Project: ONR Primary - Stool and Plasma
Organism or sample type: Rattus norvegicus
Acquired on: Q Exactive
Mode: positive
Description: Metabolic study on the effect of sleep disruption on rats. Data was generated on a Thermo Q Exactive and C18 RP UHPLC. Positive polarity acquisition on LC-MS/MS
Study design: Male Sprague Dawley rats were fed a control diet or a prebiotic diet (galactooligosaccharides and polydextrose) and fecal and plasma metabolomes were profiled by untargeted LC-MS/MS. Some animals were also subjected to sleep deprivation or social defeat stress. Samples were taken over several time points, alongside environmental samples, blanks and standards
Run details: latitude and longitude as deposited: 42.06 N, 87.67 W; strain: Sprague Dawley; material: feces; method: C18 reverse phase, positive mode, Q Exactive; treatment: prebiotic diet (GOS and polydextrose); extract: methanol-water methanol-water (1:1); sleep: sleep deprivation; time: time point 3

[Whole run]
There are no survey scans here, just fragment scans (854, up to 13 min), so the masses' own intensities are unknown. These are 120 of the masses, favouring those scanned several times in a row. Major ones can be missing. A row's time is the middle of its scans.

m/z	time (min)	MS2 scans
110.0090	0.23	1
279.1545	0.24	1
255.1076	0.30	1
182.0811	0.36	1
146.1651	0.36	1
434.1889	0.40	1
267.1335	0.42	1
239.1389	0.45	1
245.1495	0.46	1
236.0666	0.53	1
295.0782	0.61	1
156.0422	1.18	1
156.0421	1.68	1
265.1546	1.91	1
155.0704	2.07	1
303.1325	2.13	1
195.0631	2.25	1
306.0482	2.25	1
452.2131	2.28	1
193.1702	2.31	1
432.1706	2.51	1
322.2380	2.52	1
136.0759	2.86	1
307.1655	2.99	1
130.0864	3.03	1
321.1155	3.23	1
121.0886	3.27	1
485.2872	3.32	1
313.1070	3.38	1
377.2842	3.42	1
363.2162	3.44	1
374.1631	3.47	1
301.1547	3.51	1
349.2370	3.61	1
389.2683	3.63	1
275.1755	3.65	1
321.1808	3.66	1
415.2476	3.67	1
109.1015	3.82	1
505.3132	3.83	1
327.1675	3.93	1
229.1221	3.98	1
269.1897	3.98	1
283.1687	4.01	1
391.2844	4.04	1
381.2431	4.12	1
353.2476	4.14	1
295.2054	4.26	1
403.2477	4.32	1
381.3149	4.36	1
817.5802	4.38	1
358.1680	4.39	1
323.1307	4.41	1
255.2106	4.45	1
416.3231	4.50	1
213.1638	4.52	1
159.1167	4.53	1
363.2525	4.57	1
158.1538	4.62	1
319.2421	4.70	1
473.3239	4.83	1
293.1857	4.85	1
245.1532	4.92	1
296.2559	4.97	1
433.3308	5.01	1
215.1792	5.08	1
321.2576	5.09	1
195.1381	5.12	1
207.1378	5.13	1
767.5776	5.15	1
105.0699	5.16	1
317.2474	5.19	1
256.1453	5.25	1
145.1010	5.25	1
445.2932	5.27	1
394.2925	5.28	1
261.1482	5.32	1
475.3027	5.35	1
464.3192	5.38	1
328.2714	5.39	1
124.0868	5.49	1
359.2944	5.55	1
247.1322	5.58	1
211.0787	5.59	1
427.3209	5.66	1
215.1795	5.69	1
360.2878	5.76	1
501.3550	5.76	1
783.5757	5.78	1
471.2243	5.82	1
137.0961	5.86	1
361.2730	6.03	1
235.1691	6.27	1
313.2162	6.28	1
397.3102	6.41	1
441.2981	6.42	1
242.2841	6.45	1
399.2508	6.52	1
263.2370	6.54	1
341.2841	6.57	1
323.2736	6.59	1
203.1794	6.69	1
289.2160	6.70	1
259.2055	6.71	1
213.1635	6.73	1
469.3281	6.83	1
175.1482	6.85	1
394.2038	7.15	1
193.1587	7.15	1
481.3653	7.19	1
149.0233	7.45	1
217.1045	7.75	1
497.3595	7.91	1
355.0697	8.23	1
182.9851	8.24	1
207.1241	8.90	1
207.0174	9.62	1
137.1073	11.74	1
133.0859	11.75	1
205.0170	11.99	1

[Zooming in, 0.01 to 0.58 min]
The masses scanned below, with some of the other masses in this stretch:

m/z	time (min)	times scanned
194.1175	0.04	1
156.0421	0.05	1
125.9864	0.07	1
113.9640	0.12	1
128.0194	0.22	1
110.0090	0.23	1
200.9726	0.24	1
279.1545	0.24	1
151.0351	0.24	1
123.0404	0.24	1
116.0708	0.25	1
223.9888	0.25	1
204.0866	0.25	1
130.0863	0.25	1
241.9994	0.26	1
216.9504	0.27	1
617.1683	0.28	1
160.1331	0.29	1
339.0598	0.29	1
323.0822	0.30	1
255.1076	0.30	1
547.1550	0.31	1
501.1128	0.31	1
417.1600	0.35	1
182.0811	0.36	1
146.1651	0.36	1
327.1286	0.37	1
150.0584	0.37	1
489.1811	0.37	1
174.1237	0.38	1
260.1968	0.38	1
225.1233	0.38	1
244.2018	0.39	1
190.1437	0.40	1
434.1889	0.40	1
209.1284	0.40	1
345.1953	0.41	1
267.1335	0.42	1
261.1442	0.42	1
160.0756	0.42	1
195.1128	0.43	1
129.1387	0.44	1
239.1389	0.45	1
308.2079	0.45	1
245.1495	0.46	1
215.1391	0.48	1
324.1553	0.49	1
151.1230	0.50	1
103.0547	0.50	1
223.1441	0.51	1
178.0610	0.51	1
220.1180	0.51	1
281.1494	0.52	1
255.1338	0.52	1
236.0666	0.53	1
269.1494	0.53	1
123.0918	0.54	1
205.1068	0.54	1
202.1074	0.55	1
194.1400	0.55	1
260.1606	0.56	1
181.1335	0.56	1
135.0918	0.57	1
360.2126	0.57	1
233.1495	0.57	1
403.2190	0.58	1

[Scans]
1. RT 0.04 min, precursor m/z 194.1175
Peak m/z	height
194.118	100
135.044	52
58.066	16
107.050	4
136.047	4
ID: Tentatively (4-carboxyphenyl)methyl-trimethylazanium, C[N+](C)(C)Cc1ccc(C(=O)O)cc1 (C11H16NO2, [M]+).
Ranked candidates for C11H16NO2 [M]+: (4-carboxyphenyl)methyl-trimethylazanium, C[N+](C)(C)Cc1ccc(C(=O)O)cc1 0.58; (3-carboxyphenyl)methyl-trimethylazanium, C[N+](C)(C)Cc1cccc(C(=O)O)c1 0.06; not listed 0.36
Annotated peaks: m/z 194.118 C11H16NO2+ precursor; m/z 135.044 C8H7O2+ (loss of C3H9N); m/z 107.050 C7H7O+ (loss of C4H9NO); m/z 58.066 C3H8N+

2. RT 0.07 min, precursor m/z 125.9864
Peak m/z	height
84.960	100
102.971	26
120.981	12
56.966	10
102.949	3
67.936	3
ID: Reads as calcium adduct ion (CaC3H4NO2+).

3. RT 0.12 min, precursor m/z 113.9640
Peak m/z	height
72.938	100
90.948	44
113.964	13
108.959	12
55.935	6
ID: Reads as inorganic or metal-containing ion.

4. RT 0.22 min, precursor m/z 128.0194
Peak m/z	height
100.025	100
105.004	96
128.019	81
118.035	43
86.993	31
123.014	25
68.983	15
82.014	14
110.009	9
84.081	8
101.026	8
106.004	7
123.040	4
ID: Reads as magnesium adduct ion (MgC3H6NO3+).

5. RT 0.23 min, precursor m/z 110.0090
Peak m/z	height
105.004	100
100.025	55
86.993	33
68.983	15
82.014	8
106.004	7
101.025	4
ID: Reads as magnesium adduct ion (MgC3H4NO2+).

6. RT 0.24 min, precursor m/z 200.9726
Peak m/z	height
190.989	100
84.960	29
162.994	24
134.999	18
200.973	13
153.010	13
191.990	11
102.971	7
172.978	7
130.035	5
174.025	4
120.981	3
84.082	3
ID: Reads as magnesium adduct ion (MgC8H3NO2S+).

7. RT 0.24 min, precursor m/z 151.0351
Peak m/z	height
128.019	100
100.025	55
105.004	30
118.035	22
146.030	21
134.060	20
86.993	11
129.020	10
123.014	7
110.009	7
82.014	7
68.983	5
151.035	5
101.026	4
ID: Reads as magnesium adduct ion (MgC5H7N2O2+).

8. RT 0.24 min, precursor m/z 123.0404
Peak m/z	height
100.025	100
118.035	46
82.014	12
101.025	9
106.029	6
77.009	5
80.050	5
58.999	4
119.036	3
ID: Reads as magnesium adduct ion (MgC4H7N2O+).

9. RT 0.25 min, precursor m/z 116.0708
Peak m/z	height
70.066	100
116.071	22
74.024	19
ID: Likely Proline, O=C(O)C1CCCN1 or a close isomer (C5H9NO2, [M+H]+). Likely class: Carboxylic acids and derivatives.
Ranked candidates for C5H9NO2 [M+H]+: Proline, O=C(O)C1CCCN1 0.39; not listed 0.61
Annotated peaks: m/z 116.071 C5H10NO2+ precursor; m/z 74.024 C2H4NO2+ (loss of C3H6); m/z 70.066 C4H8N+ (loss of CH2O2)

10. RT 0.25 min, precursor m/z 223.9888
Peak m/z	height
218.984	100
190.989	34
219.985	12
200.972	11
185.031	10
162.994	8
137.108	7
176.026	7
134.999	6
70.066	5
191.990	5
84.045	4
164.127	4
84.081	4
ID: Reads as metal adduct ion.

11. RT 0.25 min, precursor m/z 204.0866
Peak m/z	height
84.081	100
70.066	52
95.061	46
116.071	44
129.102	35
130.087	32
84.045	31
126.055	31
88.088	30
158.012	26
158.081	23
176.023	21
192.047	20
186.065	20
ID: Likely formula C8H13NO5 ([M+H]+, ion C8H14NO5+).
Annotated peaks: m/z 158.081 C7H12NO3+ (loss of CH2O2); m/z 130.087 C6H12NO2+ (loss of C2H2O3); m/z 126.055 C6H8NO2+ (loss of C2H6O3); m/z 116.071 C5H10NO2+ (loss of C3H4O3); m/z 84.081 C5H10N+; m/z 84.045 C4H6NO+; m/z 70.066 C4H8N+

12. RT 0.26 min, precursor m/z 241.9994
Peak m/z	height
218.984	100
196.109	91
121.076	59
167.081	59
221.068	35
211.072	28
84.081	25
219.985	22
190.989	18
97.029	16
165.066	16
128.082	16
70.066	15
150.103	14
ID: Reads as inorganic or metal-containing ion. A better scan would help confirm this.

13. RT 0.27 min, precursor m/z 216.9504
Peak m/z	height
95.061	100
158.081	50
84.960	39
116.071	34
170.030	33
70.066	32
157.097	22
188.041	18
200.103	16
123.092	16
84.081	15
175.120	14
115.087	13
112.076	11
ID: Reads as inorganic or metal-containing ion. A better scan would help confirm this.

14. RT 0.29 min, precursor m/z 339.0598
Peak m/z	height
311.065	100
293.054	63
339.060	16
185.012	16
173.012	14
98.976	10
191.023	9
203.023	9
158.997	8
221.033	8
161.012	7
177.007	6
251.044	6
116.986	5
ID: Reads as metal adduct ion.

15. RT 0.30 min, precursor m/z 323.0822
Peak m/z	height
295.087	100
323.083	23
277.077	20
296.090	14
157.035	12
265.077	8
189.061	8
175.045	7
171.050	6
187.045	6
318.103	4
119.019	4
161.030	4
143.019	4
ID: Losses from the precursor: CO to 295.087, CH2O2 to 277.077. Formula: undetermined. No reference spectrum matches.

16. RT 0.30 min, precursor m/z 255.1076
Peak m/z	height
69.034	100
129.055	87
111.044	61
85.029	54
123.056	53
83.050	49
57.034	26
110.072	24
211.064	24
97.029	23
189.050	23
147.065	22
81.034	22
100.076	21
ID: Low-mass fragments fit 123.056 C6H7N2O+, 110.072 C5H8N3+, 100.076 C5H10NO+, 83.050 C5H7O+, 81.034 C5H5O+. Formula: undetermined. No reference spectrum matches.

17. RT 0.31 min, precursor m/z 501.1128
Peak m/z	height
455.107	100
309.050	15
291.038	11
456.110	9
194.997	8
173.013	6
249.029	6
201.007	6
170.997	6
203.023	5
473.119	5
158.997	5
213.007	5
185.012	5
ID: Reads as metal adduct ion.

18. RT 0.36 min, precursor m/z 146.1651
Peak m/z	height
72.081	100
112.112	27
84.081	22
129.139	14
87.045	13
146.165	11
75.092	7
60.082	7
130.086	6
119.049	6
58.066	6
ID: Level 2: spermidine | C7H19N3 | [M+H]+ | NCCCCNCCCN A positional isomer or stereoisomer could give the same spectrum. (Organic nitrogen compounds / Organonitrogen compounds).
Annotated peaks: m/z 146.165 C7H20N3+ precursor; m/z 129.139 C7H17N2+ (loss of NH3); m/z 75.092 C3H11N2+ (loss of C4H9N); m/z 72.081 C4H10N+ (loss of C3H10N2); m/z 58.066 C3H8N+ (loss of C4H12N2)

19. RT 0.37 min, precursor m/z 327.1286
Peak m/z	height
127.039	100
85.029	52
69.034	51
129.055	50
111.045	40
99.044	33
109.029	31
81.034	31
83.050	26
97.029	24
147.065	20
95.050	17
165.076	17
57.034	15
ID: Ion formula C12H23O10+; adduct and structure open. Likely class: Fatty Acyls.
Ranked candidates for C12H24O11 [M+H-H2O]+: maltitol, OCC(O)C(O)C(OC1OC(CO)C(O)C(O)C1O)C(O)CO 0.28; alpha-Galf-(1->2)-Gal-OH, OCC(O)C(O)C(O)C(CO)OC1OC(C(O)CO)C(O)C1O 0.03; not listed 0.69
Annotated peaks: m/z 165.076 C6H13O5+; m/z 147.065 C6H11O4+; m/z 129.055 C6H9O3+; m/z 127.039 C6H7O3+; m/z 111.045 C6H7O2+; m/z 109.029 C6H5O2+; m/z 99.044 C5H7O2+; m/z 97.029 C5H5O2+; m/z 95.050 C6H7O+; m/z 85.029 C4H5O2+; m/z 83.050 C5H7O+; m/z 81.034 C5H5O+; m/z 69.034 C4H5O+; m/z 57.034 C3H5O+

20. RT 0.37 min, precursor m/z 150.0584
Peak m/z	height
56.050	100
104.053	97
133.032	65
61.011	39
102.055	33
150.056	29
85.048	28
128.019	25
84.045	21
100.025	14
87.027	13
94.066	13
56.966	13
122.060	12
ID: Likely Methionine, CSCCC(N)C(=O)O (C5H11NO2S, [M+H]+). Likely class: Carboxylic acids and derivatives.
Ranked candidates for C5H11NO2S [M+H]+: Methionine, CSCCC(N)C(=O)O 0.88; not listed 0.12
Annotated peaks: m/z 133.032 C5H9O2S+ (loss of NH3); m/z 104.053 C4H10NS+ (loss of CH2O2); m/z 102.055 C4H8NO2+ (loss of CH4S); m/z 87.027 C4H7S+ (loss of CH5NO2); m/z 84.045 C4H6NO+; m/z 61.011 C2H5S+ (loss of C3H7NO2); m/z 56.050 C3H6N+ (loss of C2H6O2S)

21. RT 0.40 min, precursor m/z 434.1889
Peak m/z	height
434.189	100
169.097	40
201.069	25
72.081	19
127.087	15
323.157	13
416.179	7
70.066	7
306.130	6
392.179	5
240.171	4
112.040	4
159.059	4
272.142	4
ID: Likely formula C17H31N5O4S2 ([M+H]+, ion C17H32N5O4S2+). Likely class: Carboxylic acids and derivatives.
Annotated peaks: m/z 434.189 C17H32N5O4S2+ precursor; m/z 416.179 C17H30N5O3S2+ (loss of H2O); m/z 392.179 C15H30N5O3S2+ (loss of C2H2O); m/z 323.157 C12H27N4O2S2+; m/z 306.130 C12H24N3O2S2+; m/z 240.171 C12H22N3O2+; m/z 201.069 C8H13N2O2S+; m/z 169.097 C8H13N2O2+; m/z 159.059 C6H11N2OS+; m/z 127.087 C6H11N2O+; m/z 112.040 C5H6NO2+; m/z 72.081 C4H10N+; m/z 70.066 C4H8N+

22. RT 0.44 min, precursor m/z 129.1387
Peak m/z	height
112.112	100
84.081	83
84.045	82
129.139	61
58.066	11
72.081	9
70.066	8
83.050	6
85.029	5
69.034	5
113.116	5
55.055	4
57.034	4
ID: Comes out with scan 18, and together they fit one molecule, C7H19N3, as [M+H]+ there and [M+H-NH3]+ here. That would make the ion C7H17N2+.
Ranked candidates for C7H16N2 [M+H]+: 3-pyrrolidin-1-ylpropan-1-amine, NCCCN1CCCC1 0.28; 3-(butylideneamino)propan-1-amine, CCCC=NCCCN 0.04; not listed 0.68
Annotated peaks: m/z 129.139 C7H17N2+ precursor; m/z 112.112 C7H14N+ (loss of NH3); m/z 84.081 C5H10N+ (loss of C2H7N); m/z 72.081 C4H10N+ (loss of C3H7N); m/z 70.066 C4H8N+ (loss of C3H9N); m/z 58.066 C3H8N+ (loss of C4H9N); m/z 55.055 C4H7+ (loss of C3H10N2)

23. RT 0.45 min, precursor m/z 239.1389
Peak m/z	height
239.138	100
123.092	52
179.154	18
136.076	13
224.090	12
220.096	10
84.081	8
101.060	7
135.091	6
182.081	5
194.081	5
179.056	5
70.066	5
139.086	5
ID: Losses from the precursor: C2H7N to 194.081. Ranked ion formulas (unconfirmed): C12H19N2O3+, score 0.82. The first would be C12H18N2O3 as [M+H]+. Under C12H19N2O3+: fragments: 182.081 C9H12NO3+, 139.086 C7H11N2O+, 136.076 C8H10NO+, 135.091 C8H11N2+, 123.092 C7H11N2+, 101.060 C5H9O2+, 84.081 C5H10N+, 70.066 C4H8N+. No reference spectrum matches.

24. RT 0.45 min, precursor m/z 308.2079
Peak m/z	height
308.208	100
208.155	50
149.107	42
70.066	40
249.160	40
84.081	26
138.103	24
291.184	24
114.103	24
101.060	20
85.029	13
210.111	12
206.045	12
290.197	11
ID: Low-mass fragments fit 149.107 C9H13N2+, 138.103 C7H12N3+, 114.103 C5H12N3+, 101.060 C5H9O2+, 85.029 C4H5O2+, 84.081 C5H10N+, 70.066 C4H8N+. Formula: undetermined. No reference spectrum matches.

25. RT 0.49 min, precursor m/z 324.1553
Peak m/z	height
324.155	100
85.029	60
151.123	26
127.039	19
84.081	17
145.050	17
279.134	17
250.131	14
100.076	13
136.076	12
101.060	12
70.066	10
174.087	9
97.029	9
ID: Likely formula C15H21N3O5 ([M+H]+, ion C15H22N3O5+). A better scan would help confirm this.
Ranked candidates for C15H21N3O5 [M+H]+: Phe-Thr-Gly, CC(O)C(NC(=O)C(N)Cc1ccccc1)C(=O)NCC(=O)O 0.48; not listed 0.52
Annotated peaks: m/z 324.155 C15H22N3O5+ precursor; m/z 279.134 C14H19N2O4+ (loss of CH3NO); m/z 174.087 C6H12N3O3+; m/z 151.123 C9H15N2+; m/z 145.050 C6H9O4+; m/z 136.076 C8H10NO+; m/z 127.039 C6H7O3+; m/z 101.060 C5H9O2+; m/z 100.076 C5H10NO+; m/z 97.029 C5H5O2+; m/z 85.029 C4H5O2+; m/z 84.081 C5H10N+; m/z 70.066 C4H8N+

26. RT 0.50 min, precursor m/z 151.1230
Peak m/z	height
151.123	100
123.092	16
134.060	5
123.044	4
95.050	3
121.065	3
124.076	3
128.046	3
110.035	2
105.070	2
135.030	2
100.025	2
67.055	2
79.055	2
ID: Tentative composition C9H15N2+.

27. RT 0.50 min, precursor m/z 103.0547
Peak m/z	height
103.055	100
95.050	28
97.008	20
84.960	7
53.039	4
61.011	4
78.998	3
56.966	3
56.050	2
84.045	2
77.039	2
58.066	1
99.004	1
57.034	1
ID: Tentative composition C8H7+. This ion alone may not settle the call.

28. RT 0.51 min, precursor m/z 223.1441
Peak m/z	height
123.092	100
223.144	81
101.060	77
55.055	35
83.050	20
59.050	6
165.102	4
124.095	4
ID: Tentative composition C12H19N2O2+.
Annotated peaks: m/z 223.144 C12H19N2O2+ precursor; m/z 123.092 C7H11N2+; m/z 101.060 C5H9O2+; m/z 83.050 C5H7O+; m/z 59.050 C3H7O+; m/z 55.055 C4H7+

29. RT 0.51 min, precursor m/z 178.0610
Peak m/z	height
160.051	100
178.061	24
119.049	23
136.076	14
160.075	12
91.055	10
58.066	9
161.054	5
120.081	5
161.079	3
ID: Likely formula C8H7N3O2 ([M+H]+, ion C8H8N3O2+).
Annotated peaks: m/z 178.061 C8H8N3O2+ precursor; m/z 160.051 C8H6N3O+ (loss of H2O); m/z 91.055 C7H7+ (loss of CHN3O2)

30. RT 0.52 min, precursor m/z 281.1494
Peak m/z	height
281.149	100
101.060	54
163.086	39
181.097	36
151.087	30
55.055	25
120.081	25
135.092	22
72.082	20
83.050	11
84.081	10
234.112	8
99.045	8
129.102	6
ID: Ion formula C14H21N2O4+; adduct and structure open. Likely class: Carboxylic acids and derivatives. A better scan would help confirm this.
Annotated peaks: m/z 281.149 C14H21N2O4+ precursor; m/z 234.112 C13H16NO3+ (loss of CH5NO); m/z 181.097 C9H13N2O2+; m/z 163.086 C9H11N2O+; m/z 151.087 C8H11N2O+; m/z 135.092 C8H11N2+; m/z 129.102 C6H13N2O+; m/z 120.081 C8H10N+; m/z 101.060 C5H9O2+; m/z 99.045 C5H7O2+; m/z 84.081 C5H10N+; m/z 83.050 C5H7O+; m/z 72.082 C4H10N+; m/z 55.055 C4H7+

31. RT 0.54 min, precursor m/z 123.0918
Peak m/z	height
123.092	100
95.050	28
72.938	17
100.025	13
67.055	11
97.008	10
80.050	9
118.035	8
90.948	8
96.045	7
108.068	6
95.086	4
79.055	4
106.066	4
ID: Tentative composition C7H11N2+. May be an in-source fragment.

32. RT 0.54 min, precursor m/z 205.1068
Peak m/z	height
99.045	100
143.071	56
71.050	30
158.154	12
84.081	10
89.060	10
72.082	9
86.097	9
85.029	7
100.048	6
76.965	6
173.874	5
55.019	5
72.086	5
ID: Low-mass fragments fit 143.071 C7H11O3+, 99.045 C5H7O2+, 89.060 C4H9O2+, 86.097 C5H12N+, 85.029 C4H5O2+, 84.081 C5H10N+, 71.050 C4H7O+. Formula: undetermined. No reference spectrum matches.

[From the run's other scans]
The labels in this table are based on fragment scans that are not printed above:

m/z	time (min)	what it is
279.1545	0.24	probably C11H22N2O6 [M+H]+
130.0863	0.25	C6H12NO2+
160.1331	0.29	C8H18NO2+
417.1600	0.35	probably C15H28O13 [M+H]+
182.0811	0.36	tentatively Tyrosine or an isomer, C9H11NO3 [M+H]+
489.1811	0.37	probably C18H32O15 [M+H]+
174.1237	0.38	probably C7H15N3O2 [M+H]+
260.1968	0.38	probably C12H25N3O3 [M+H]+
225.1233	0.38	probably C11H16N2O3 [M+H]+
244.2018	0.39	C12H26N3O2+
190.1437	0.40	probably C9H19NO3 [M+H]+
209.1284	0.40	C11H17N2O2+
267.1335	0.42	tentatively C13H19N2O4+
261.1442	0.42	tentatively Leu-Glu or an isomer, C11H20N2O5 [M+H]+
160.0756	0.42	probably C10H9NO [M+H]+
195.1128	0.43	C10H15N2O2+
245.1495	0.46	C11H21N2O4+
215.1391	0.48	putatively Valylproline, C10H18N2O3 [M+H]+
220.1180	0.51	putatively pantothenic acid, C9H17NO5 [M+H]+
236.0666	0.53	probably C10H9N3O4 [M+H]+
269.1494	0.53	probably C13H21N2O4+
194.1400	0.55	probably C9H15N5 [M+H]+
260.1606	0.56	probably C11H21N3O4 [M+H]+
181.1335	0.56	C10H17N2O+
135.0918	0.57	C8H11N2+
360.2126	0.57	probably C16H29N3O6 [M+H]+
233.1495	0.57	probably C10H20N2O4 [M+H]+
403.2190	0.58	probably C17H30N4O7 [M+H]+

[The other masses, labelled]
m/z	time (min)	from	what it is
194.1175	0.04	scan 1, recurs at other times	tentatively (4-carboxyphenyl)methyl-trimethylazanium, C11H16NO2 [M]+, usually a lab contaminant (perhaps background, or a peak's tail)
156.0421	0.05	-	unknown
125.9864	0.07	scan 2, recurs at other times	probably a calcium adduct ion (perhaps background, or a peak's tail)
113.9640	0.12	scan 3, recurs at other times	probably an inorganic or metal-containing ion (perhaps background, or a peak's tail)
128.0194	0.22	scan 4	probably a magnesium adduct ion
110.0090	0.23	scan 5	probably a magnesium adduct ion
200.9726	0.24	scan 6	probably a magnesium adduct ion
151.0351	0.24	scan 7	probably a magnesium adduct ion
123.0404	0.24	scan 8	probably a magnesium adduct ion
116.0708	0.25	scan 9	likely Proline or an isomer, C5H9NO2 [M+H]+
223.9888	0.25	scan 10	probably a metal adduct ion
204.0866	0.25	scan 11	probably C8H13NO5 [M+H]+
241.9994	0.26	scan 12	probably an inorganic or metal-containing ion
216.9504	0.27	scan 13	probably an inorganic or metal-containing ion
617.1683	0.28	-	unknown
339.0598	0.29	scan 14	probably a metal adduct ion
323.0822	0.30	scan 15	unknown
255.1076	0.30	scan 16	unknown
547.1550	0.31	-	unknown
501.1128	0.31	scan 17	probably a metal adduct ion
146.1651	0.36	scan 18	putatively spermidine, C7H19N3 [M+H]+
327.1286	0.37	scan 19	C12H23O10+
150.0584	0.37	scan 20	likely Methionine, C5H11NO2S [M+H]+
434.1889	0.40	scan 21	probably C17H31N5O4S2 [M+H]+
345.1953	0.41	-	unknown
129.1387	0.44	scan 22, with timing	probably [M+H-NH3]+ of the molecule that gives 146.1651 (putatively spermidine)
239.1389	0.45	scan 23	unknown
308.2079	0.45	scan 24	unknown
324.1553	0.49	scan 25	probably C15H21N3O5 [M+H]+
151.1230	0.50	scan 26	tentatively C9H15N2+
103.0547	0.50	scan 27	tentatively C8H7+
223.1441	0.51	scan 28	tentatively C12H19N2O2+
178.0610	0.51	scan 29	probably C8H7N3O2 [M+H]+
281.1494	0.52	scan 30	probably C14H21N2O4+
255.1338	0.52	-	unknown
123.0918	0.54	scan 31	tentatively C7H11N2+
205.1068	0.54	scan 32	unknown
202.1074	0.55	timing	probably [M+H-H2O]+ of the molecule that gives 220.1180 (putatively pantothenic acid)

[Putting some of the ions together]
- At 0.36 min, 2 masses probably come from one molecule, putatively spermidine (C7H19N3): 146.1651 [M+H]+ and 129.1387 [M+H-NH3]+.
- At 0.51 min, 2 masses probably come from one molecule, putatively pantothenic acid (C9H17NO5): 220.1180 [M+H]+ and 202.1074 [M+H-H2O]+.